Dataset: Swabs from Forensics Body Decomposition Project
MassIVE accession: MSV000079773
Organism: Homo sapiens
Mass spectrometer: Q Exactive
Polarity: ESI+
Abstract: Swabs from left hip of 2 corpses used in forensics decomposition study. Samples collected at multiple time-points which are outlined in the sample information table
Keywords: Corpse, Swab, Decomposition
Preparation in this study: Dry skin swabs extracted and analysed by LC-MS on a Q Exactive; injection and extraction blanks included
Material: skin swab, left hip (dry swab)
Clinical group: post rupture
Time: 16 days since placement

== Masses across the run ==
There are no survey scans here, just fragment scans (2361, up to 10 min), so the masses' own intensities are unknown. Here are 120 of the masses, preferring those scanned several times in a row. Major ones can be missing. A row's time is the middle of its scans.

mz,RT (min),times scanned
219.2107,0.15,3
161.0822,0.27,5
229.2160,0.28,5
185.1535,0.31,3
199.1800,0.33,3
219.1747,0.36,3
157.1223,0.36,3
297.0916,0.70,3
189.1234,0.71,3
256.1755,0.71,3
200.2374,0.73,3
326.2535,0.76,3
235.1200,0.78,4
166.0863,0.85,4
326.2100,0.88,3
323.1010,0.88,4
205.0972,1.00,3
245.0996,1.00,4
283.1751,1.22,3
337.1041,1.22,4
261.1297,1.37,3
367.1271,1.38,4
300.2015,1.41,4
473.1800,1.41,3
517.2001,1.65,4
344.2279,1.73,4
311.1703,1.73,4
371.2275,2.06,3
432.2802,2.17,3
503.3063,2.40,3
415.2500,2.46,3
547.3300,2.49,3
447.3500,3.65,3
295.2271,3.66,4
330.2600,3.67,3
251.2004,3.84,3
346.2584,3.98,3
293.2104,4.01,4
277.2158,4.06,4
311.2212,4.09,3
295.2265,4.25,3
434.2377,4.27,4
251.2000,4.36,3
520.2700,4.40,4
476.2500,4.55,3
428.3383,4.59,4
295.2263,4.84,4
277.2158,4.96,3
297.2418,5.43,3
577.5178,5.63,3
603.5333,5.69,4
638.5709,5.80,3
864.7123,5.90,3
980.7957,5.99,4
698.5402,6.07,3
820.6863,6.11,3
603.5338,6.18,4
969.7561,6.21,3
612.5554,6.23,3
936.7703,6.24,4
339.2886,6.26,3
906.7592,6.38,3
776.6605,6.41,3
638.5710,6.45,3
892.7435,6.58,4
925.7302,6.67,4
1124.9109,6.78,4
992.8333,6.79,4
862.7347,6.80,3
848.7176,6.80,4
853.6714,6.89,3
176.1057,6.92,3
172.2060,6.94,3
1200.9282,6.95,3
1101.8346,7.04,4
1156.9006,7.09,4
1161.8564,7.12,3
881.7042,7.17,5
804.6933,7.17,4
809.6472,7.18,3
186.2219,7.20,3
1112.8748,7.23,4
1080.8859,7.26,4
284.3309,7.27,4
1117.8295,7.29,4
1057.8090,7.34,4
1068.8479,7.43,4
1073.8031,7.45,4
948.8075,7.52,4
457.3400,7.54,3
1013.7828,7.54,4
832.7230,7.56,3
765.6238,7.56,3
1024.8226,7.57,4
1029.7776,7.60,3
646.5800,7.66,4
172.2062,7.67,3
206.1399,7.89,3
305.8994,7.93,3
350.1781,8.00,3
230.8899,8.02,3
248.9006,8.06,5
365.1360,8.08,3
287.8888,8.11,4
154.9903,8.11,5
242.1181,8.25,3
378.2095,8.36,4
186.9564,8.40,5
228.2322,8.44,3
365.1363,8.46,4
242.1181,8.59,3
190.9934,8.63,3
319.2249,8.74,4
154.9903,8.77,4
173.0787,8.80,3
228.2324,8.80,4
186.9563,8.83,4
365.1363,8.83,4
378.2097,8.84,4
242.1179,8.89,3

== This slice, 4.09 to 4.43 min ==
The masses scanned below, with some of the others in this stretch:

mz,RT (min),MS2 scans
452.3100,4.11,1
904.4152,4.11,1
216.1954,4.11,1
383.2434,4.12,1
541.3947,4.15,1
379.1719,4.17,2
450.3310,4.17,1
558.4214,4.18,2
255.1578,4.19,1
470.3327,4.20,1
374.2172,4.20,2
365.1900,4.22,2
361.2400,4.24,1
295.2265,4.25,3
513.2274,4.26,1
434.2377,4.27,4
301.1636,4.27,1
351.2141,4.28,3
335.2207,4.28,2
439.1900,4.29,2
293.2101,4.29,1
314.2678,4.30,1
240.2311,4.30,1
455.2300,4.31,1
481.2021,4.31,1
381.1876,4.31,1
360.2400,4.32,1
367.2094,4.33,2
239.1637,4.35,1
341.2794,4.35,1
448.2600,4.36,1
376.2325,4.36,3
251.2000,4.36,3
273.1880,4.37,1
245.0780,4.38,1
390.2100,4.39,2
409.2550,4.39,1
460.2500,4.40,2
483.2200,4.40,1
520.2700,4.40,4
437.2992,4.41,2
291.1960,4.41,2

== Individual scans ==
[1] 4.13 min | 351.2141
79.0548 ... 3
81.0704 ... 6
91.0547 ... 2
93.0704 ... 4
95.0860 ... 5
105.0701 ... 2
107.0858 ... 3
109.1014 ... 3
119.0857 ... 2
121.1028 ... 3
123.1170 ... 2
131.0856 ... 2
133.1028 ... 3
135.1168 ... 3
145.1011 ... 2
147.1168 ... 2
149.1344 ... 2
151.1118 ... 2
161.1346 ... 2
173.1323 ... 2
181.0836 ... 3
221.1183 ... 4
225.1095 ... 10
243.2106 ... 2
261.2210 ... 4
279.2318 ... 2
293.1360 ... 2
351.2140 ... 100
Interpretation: Best ion formula, uncertain: C18H32NaO5+. This ion alone may not settle the call. Confidence 0.79.
Peak assignments:
- 79.0548 = C6H7+
- 81.0704 = C6H9+
- 91.0547 = C7H7+
- 93.0704 = C7H9+
- 95.0860 = C7H11+
- 105.0701 = C8H9+
- 107.0858 = C8H11+
- 109.1014 = C8H13+
- 119.0857 = C9H11+
- 123.1170 = C9H15+
- 131.0856 = C10H11+
- 135.1168 = C10H15+
- 145.1011 = C11H13+
- 147.1168 = C11H15+
- 151.1118 = C10H15O+
- 173.1323 = C13H17+
- 181.0836 = C8H14NaO3+
- 225.1095 = C10H18NaO4+
- 293.1360 = C14H22NaO5+ loss of C4H10
- 351.2140 = C18H32NaO5+ precursor

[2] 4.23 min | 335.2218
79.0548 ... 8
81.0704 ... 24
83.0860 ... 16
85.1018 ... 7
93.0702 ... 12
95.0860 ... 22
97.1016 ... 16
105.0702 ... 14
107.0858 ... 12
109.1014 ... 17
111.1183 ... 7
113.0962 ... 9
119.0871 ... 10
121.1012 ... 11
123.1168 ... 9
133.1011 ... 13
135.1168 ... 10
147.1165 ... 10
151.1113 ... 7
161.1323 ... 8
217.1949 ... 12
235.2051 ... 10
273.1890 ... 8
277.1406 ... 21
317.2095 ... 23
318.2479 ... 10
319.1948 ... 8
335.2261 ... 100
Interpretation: Fragments with one fitting formula: 161.1323 C12H17+, 147.1165 C11H15+, 135.1168 C10H15+, 123.1168 C9H15+, 121.1012 C9H13+, 109.1014 C8H13+, 107.0858 C8H11+, 105.0702 C8H9+, 97.1016 C7H13+, 95.0860 C7H11+, 93.0702 C7H9+, 85.1018 C6H13+, 83.0860 C6H11+, 81.0704 C6H9+, 79.0548 C6H7+.

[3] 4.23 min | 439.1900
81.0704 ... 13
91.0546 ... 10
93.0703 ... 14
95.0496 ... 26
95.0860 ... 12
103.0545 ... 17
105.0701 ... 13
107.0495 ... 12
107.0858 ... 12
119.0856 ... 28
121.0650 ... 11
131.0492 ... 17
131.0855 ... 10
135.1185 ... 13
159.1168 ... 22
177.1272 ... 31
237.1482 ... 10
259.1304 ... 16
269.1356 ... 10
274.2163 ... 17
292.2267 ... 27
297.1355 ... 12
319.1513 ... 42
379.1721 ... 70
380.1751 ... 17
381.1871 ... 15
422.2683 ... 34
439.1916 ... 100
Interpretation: Fragments with one fitting formula: 159.1168 C12H15+, 131.0855 C10H11+, 119.0856 C9H11+, 107.0858 C8H11+, 107.0495 C7H7O+, 105.0701 C8H9+, 103.0545 C8H7+, 95.0860 C7H11+, 95.0496 C6H7O+, 93.0703 C7H9+, 91.0546 C7H7+, 81.0704 C6H9+.

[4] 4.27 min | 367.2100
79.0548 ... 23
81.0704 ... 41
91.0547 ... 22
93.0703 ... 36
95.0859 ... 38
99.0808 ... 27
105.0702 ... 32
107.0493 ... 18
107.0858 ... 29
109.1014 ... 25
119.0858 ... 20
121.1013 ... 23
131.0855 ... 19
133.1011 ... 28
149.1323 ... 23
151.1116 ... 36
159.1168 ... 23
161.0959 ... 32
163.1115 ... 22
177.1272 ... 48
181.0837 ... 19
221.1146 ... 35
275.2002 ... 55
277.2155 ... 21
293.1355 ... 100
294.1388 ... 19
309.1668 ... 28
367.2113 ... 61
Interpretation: Best ion formula, uncertain: C18H32NaO6+. This scan alone may not settle the call. Confidence 0.74.
Peak assignments:
- 79.0548 = C6H7+
- 81.0704 = C6H9+
- 91.0547 = C7H7+
- 93.0703 = C7H9+
- 95.0859 = C7H11+
- 99.0808 = C6H11O+
- 105.0702 = C8H9+
- 107.0493 = C7H7O+
- 107.0858 = C8H11+
- 109.1014 = C8H13+
- 119.0858 = C9H11+
- 121.1013 = C9H13+
- 131.0855 = C10H11+
- 149.1323 = C11H17+
- 151.1116 = C10H15O+
- 159.1168 = C12H15+
- 161.0959 = C11H13O+
- 163.1115 = C11H15O+
- 177.1272 = C12H17O+
- 181.0837 = C8H14NaO3+
- 221.1146 = C11H18NaO3+
- 293.1355 = C14H22NaO5+ loss of C4H10O
- 309.1668 = C15H26NaO5+ loss of C3H6O
- 367.2113 = C18H32NaO6+ precursor

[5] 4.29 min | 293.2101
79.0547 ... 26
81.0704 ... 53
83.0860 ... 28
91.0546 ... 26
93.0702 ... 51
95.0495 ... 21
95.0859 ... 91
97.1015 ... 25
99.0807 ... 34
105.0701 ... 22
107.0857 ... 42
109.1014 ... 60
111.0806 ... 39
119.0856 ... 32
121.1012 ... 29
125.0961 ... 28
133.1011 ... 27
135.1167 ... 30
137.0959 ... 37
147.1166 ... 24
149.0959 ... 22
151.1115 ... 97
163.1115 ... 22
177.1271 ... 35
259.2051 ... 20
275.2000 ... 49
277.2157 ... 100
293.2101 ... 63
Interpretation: Composition C18H29O3+; not identified further. Confidence 1.00. Class: Fatty Acyls.
Peak assignments:
- 79.0547 = C6H7+
- 81.0704 = C6H9+
- 83.0860 = C6H11+
- 91.0546 = C7H7+
- 93.0702 = C7H9+
- 95.0495 = C6H7O+
- 95.0859 = C7H11+
- 97.1015 = C7H13+
- 99.0807 = C6H11O+
- 105.0701 = C8H9+
- 107.0857 = C8H11+
- 109.1014 = C8H13+
- 111.0806 = C7H11O+
- 119.0856 = C9H11+
- 121.1012 = C9H13+
- 125.0961 = C8H13O+
- 135.1167 = C10H15+
- 137.0959 = C9H13O+
- 147.1166 = C11H15+
- 149.0959 = C10H13O+
- 151.1115 = C10H15O+
- 163.1115 = C11H15O+
- 177.1271 = C12H17O+
- 275.2000 = C18H27O2+ loss of H2O
- 293.2101 = C18H29O3+ precursor

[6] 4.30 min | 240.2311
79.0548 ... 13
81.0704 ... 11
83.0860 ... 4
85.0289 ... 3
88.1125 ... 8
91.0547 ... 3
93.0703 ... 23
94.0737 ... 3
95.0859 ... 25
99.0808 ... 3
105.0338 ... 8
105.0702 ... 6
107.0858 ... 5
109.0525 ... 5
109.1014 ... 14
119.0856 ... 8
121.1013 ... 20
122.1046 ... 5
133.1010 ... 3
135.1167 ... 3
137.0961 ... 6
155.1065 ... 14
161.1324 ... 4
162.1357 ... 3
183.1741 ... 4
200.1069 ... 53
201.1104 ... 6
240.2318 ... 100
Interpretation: Best ion formula, uncertain: C15H30NO+. Possibly formed in the source. Confidence 0.59.
Peak assignments:
- 79.0548 = C6H7+
- 81.0704 = C6H9+
- 83.0860 = C6H11+
- 88.1125 = C5H14N+
- 91.0547 = C7H7+
- 93.0703 = C7H9+
- 95.0859 = C7H11+
- 99.0808 = C6H11O+
- 105.0702 = C8H9+
- 107.0858 = C8H11+
- 109.1014 = C8H13+
- 119.0856 = C9H11+
- 121.1013 = C9H13+
- 183.1741 = C12H23O+ loss of C3H7N
- 240.2318 = C15H30NO+ precursor

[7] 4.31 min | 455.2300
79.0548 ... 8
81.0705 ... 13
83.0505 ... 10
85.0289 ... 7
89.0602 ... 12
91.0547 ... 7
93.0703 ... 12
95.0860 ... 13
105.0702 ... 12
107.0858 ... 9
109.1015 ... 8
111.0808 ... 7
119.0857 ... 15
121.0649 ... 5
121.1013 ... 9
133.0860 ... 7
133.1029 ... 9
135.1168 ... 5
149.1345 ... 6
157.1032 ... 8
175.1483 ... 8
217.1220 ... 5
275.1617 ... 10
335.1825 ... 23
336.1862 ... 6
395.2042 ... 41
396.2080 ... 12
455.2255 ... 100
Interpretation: Fragments with one fitting formula: 135.1168 C10H15+, 121.1013 C9H13+, 119.0857 C9H11+, 111.0808 C7H11O+, 109.1015 C8H13+, 107.0858 C8H11+, 105.0702 C8H9+, 95.0860 C7H11+, 93.0703 C7H9+, 91.0547 C7H7+, 89.0602 C4H9O2+, 85.0289 C4H5O2+, 81.0705 C6H9+, 79.0548 C6H7+. Often a marker: 91.0547 (benzyl or tropylium), 89.0602 (polyethylene glycol unit); isomers are possible.

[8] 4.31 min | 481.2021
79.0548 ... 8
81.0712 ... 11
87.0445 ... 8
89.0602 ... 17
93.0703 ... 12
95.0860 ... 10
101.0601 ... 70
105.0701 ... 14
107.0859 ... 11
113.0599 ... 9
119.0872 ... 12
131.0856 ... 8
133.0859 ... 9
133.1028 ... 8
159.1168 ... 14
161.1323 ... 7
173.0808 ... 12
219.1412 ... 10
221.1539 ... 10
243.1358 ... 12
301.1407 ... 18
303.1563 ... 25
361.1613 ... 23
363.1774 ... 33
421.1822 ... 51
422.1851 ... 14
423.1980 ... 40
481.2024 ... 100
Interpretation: Likely formula C22H34O10 ([M+Na]+, ion C22H34NaO10+). This ion alone may not settle the call. Confidence 0.82.
Peak assignments:
- 79.0548 = C6H7+
- 87.0445 = C4H7O2+
- 89.0602 = C4H9O2+
- 93.0703 = C7H9+
- 95.0860 = C7H11+
- 101.0601 = C5H9O2+
- 105.0701 = C8H9+
- 107.0859 = C8H11+
- 113.0599 = C6H9O2+
- 131.0856 = C10H11+
- 159.1168 = C12H15+
- 161.1323 = C12H17+
- 173.0808 = C8H13O4+
- 221.1539 = C14H21O2+
- 243.1358 = C14H20NaO2+
- 301.1407 = C16H22NaO4+
- 303.1563 = C16H24NaO4+
- 361.1613 = C18H26NaO6+
- 363.1774 = C18H28NaO6+
- 421.1822 = C20H30NaO8+ loss of C2H4O2
- 423.1980 = C20H32NaO8+ loss of C2H2O2
- 481.2024 = C22H34NaO10+ precursor

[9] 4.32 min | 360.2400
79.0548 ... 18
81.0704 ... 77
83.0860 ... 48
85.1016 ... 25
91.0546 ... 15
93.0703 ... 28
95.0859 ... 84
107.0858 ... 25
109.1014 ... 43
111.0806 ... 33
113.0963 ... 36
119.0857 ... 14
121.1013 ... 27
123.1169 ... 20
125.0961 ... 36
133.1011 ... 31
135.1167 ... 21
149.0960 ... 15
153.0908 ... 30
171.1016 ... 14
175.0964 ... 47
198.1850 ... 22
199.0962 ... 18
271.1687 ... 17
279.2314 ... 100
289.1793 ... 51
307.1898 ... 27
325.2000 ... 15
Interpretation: Best ion formula, uncertain: C18H34NO6+. Confidence 0.74.
Peak assignments:
- 79.0548 = C6H7+
- 81.0704 = C6H9+
- 83.0860 = C6H11+
- 85.1016 = C6H13+
- 91.0546 = C7H7+
- 93.0703 = C7H9+
- 95.0859 = C7H11+
- 107.0858 = C8H11+
- 109.1014 = C8H13+
- 111.0806 = C7H11O+
- 113.0963 = C7H13O+
- 119.0857 = C9H11+
- 121.1013 = C9H13+
- 123.1169 = C9H15+
- 125.0961 = C8H13O+
- 135.1167 = C10H15+
- 149.0960 = C10H13O+
- 153.0908 = C9H13O2+
- 171.1016 = C9H15O3+
- 175.0964 = C8H15O4+
- 198.1850 = C12H24NO+
- 199.0962 = C10H15O4+
- 271.1687 = C18H23O2+
- 289.1793 = C18H25O3+
- 307.1898 = C18H27O4+ loss of 2 H2O + NH3
- 325.2000 = C18H29O5+ loss of H2O + NH3

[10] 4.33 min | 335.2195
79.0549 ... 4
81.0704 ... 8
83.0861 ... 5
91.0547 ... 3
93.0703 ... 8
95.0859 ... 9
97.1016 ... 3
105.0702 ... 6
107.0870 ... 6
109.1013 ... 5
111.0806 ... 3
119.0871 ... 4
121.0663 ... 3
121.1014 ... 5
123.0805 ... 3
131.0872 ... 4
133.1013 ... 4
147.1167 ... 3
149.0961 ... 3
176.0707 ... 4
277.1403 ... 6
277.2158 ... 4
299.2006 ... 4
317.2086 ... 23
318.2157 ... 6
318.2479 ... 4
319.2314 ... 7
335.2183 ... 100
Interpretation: A weak lead: FA 18:2;O2, C18H32O4, [M+Na]+. Confidence 0.59.
Peak assignments:
- 79.0549 = C6H7+
- 81.0704 = C6H9+
- 83.0861 = C6H11+
- 91.0547 = C7H7+
- 93.0703 = C7H9+
- 95.0859 = C7H11+
- 97.1016 = C7H13+
- 105.0702 = C8H9+
- 109.1013 = C8H13+
- 111.0806 = C7H11O+
- 121.1014 = C9H13+
- 123.0805 = C8H11O+
- 147.1167 = C11H15+
- 149.0961 = C10H13O+
- 277.1403 = C14H22NaO4+ loss of C4H10
- 317.2086 = C18H30NaO3+ loss of H2O
- 335.2183 = C18H32NaO4+ precursor

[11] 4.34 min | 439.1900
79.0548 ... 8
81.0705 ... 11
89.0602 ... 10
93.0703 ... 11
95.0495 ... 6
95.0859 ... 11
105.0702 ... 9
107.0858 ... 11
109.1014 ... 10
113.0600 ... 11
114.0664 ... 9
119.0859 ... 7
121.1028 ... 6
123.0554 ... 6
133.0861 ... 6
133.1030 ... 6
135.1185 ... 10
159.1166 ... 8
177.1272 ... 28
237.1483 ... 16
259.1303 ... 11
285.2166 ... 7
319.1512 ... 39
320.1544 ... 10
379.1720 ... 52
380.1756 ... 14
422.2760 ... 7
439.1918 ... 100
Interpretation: Fragments with one fitting formula: 159.1166 C12H15+, 119.0859 C9H11+, 109.1014 C8H13+, 107.0858 C8H11+, 105.0702 C8H9+, 95.0859 C7H11+, 95.0495 C6H7O+, 93.0703 C7H9+, 89.0602 C4H9O2+, 81.0705 C6H9+, 79.0548 C6H7+. Often a marker: 89.0602 (polyethylene glycol unit); isomers are possible.

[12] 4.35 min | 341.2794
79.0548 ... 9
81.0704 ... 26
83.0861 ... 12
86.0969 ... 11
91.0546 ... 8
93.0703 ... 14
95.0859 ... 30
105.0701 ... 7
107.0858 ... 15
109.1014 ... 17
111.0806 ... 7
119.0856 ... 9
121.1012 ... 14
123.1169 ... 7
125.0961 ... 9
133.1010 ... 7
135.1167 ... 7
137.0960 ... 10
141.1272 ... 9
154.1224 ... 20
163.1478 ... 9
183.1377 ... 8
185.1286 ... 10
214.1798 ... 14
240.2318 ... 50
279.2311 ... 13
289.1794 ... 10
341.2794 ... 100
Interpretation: Tentative formulas, best first: C19H37N2O3+ 0.73. Top candidate: [M+H]+ of C19H36N2O3. If C19H37N2O3+: peaks explained: 279.2311 C18H31O2+, 240.2318 C15H30NO+, 214.1798 C12H24NO2+, 185.1286 C9H17N2O2+, 183.1377 C11H19O2+, 163.1478 C12H19+, 154.1224 C9H16NO+, 141.1272 C9H17O+, 137.0960 C9H13O+, 135.1167 C10H15+, 125.0961 C8H13O+, 123.1169 C9H15+, 121.1012 C9H13+, 119.0856 C9H11+, 111.0806 C7H11O+, 109.1014 C8H13+, 107.0858 C8H11+, 105.0701 C8H9+, 95.0859 C7H11+, 93.0703 C7H9+, 91.0546 C7H7+, 86.0969 C5H12N+, 83.0861 C6H11+, 81.0704 C6H9+, 79.0548 C6H7+.

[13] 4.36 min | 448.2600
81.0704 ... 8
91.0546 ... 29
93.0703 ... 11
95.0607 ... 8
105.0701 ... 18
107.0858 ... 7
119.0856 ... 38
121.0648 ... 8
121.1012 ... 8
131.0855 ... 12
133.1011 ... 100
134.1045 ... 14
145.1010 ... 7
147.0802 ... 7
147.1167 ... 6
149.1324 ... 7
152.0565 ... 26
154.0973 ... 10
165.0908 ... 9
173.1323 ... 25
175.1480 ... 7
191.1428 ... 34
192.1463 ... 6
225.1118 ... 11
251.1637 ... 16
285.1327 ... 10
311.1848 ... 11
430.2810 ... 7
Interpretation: Fragments with one fitting formula: 173.1323 C13H17+, 154.0973 C7H12N3O+, 149.1324 C11H17+, 147.1167 C11H15+, 145.1010 C11H13+, 131.0855 C10H11+, 121.1012 C9H13+, 119.0856 C9H11+, 107.0858 C8H11+, 105.0701 C8H9+, 95.0607 C5H7N2+, 93.0703 C7H9+, 91.0546 C7H7+, 81.0704 C6H9+. Often a marker: 91.0546 (benzyl or tropylium); isomers are possible.

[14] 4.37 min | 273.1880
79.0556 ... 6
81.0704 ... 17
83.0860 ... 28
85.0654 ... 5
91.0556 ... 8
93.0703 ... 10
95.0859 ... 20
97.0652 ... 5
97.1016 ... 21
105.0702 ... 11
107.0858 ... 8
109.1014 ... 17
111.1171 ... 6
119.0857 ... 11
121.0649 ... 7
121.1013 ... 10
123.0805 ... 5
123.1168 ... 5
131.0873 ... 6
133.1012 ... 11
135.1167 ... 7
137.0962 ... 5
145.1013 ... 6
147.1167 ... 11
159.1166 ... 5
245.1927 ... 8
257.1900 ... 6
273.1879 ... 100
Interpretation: Precursor loses CO to 245.1927. Fragments with one fitting formula: 123.1168 C9H15+, 111.1171 C8H15+, 109.1014 C8H13+, 97.1016 C7H13+, 97.0652 C6H9O+, 95.0859 C7H11+, 85.0654 C5H9O+, 83.0860 C6H11+, 81.0704 C6H9+.

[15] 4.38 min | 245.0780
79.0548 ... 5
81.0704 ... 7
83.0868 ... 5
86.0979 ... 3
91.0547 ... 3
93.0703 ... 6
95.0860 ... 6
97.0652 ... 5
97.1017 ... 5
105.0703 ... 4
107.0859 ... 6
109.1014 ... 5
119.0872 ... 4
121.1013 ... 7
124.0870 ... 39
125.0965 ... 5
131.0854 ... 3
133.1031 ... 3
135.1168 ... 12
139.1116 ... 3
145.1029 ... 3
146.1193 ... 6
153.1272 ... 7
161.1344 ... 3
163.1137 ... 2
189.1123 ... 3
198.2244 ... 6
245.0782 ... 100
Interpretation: Best ion formula, uncertain: C12H14NaO4+.

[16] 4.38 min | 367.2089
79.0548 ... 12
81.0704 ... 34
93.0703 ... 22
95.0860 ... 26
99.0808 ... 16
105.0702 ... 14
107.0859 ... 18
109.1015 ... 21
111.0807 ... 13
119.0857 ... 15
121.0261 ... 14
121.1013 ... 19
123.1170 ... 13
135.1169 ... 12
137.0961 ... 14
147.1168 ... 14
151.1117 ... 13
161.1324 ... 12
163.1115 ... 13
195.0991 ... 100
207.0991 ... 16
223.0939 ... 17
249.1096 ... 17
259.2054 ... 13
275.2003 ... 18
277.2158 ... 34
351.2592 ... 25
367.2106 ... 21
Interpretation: Best ion formula, uncertain: C18H32NaO6+. Confidence 0.56.
Peak assignments:
- 79.0548 = C6H7+
- 81.0704 = C6H9+
- 93.0703 = C7H9+
- 95.0860 = C7H11+
- 99.0808 = C6H11O+
- 105.0702 = C8H9+
- 107.0859 = C8H11+
- 109.1015 = C8H13+
- 111.0807 = C7H11O+
- 119.0857 = C9H11+
- 121.0261 = C5H6NaO2+
- 121.1013 = C9H13+
- 123.1170 = C9H15+
- 135.1169 = C10H15+
- 137.0961 = C9H13O+
- 147.1168 = C11H15+
- 151.1117 = C10H15O+
- 161.1324 = C12H17+
- 163.1115 = C11H15O+
- 195.0991 = C9H16NaO3+
- 207.0991 = C10H16NaO3+
- 223.0939 = C10H16NaO4+
- 249.1096 = C12H18NaO4+
- 275.2003 = C18H27O2+
- 367.2106 = C18H32NaO6+ precursor

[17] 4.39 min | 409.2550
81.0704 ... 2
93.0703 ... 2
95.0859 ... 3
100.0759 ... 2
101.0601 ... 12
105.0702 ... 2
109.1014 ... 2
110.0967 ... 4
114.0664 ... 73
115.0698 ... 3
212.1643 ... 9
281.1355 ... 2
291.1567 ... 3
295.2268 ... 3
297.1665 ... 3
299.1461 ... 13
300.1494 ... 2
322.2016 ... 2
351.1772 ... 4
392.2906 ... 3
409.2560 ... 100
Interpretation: Fragments with one fitting formula: 110.0967 C7H12N+, 101.0601 C5H9O2+.

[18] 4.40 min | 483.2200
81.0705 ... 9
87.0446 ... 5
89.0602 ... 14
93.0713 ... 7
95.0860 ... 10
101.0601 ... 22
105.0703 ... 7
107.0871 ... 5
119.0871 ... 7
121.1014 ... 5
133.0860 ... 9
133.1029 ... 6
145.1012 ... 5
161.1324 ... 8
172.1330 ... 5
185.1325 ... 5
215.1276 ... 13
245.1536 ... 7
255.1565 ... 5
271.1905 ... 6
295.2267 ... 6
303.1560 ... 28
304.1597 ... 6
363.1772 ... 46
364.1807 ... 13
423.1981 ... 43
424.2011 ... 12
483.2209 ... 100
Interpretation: Likely formula C22H36O10 ([M+Na]+, ion C22H36NaO10+). Confidence 0.81.
Peak assignments:
- 81.0705 = C6H9+
- 87.0446 = C4H7O2+
- 89.0602 = C4H9O2+
- 95.0860 = C7H11+
- 101.0601 = C5H9O2+
- 105.0703 = C8H9+
- 121.1014 = C9H13+
- 145.1012 = C11H13+
- 161.1324 = C12H17+
- 185.1325 = C14H17+
- 215.1276 = C11H19O4+
- 245.1536 = C16H21O2+
- 255.1565 = C12H24NaO4+
- 271.1905 = C15H27O4+
- 303.1560 = C16H24NaO4+
- 363.1772 = C18H28NaO6+
- 423.1981 = C20H32NaO8+ loss of C2H4O2
- 483.2209 = C22H36NaO10+ precursor

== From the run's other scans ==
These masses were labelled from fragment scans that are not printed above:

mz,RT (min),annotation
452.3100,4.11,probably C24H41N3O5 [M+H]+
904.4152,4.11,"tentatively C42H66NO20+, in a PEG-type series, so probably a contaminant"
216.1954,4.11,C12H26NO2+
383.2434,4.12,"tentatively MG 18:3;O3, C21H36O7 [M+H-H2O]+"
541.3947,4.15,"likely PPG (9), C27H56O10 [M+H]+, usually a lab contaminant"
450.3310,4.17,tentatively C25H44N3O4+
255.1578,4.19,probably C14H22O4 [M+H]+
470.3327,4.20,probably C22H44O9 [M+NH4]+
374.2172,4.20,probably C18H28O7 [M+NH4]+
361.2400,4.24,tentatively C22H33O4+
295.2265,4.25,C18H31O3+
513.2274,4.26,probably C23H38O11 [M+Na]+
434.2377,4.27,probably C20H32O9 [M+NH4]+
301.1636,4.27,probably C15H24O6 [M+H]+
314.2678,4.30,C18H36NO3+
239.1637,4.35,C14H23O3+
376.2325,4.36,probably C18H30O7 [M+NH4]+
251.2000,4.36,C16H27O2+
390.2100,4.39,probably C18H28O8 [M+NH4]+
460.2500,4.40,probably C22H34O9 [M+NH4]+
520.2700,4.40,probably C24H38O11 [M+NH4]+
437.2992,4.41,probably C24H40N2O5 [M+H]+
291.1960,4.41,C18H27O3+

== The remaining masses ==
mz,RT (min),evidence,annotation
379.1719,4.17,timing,probably [M+Na]+ of the molecule that gives 374.2172 (C18H28O7)
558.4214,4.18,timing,"probably [M+NH4]+ of the molecule that gives 541.3947 (likely PPG (9)), usually a lab contaminant"
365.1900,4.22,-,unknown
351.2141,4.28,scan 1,tentatively C18H32NaO5+
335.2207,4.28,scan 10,"tentatively FA 18:2;O2, C18H32O4 [M+Na]+"
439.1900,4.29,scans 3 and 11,unknown
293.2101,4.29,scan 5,C18H29O3+
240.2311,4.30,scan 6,tentatively C15H30NO+
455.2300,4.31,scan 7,unknown
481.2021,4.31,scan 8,probably C22H34O10 [M+Na]+
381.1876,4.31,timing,probably [M+Na]+ of the molecule that gives 376.2325 (C18H30O7)
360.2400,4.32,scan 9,tentatively C18H34NO6+
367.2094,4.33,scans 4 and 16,tentatively C18H32NaO6+
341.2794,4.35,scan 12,unknown
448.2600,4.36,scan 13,unknown
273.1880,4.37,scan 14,unknown
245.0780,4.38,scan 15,tentatively C12H14NaO4+
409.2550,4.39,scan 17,unknown
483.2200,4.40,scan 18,probably C22H36O10 [M+Na]+

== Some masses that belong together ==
- At 4.15 min, 2 masses probably come from one molecule, likely PPG (9) (C27H56O10), usually a lab contaminant: 541.3947 [M+H]+ and 558.4214 [M+NH4]+.
- At 4.20 min, 2 masses probably come from one molecule, C18H28O7: 374.2172 [M+NH4]+ and 379.1719 [M+Na]+.
- At 4.36 min, 2 masses probably come from one molecule, C18H30O7: 376.2325 [M+NH4]+ and 381.1876 [M+Na]+.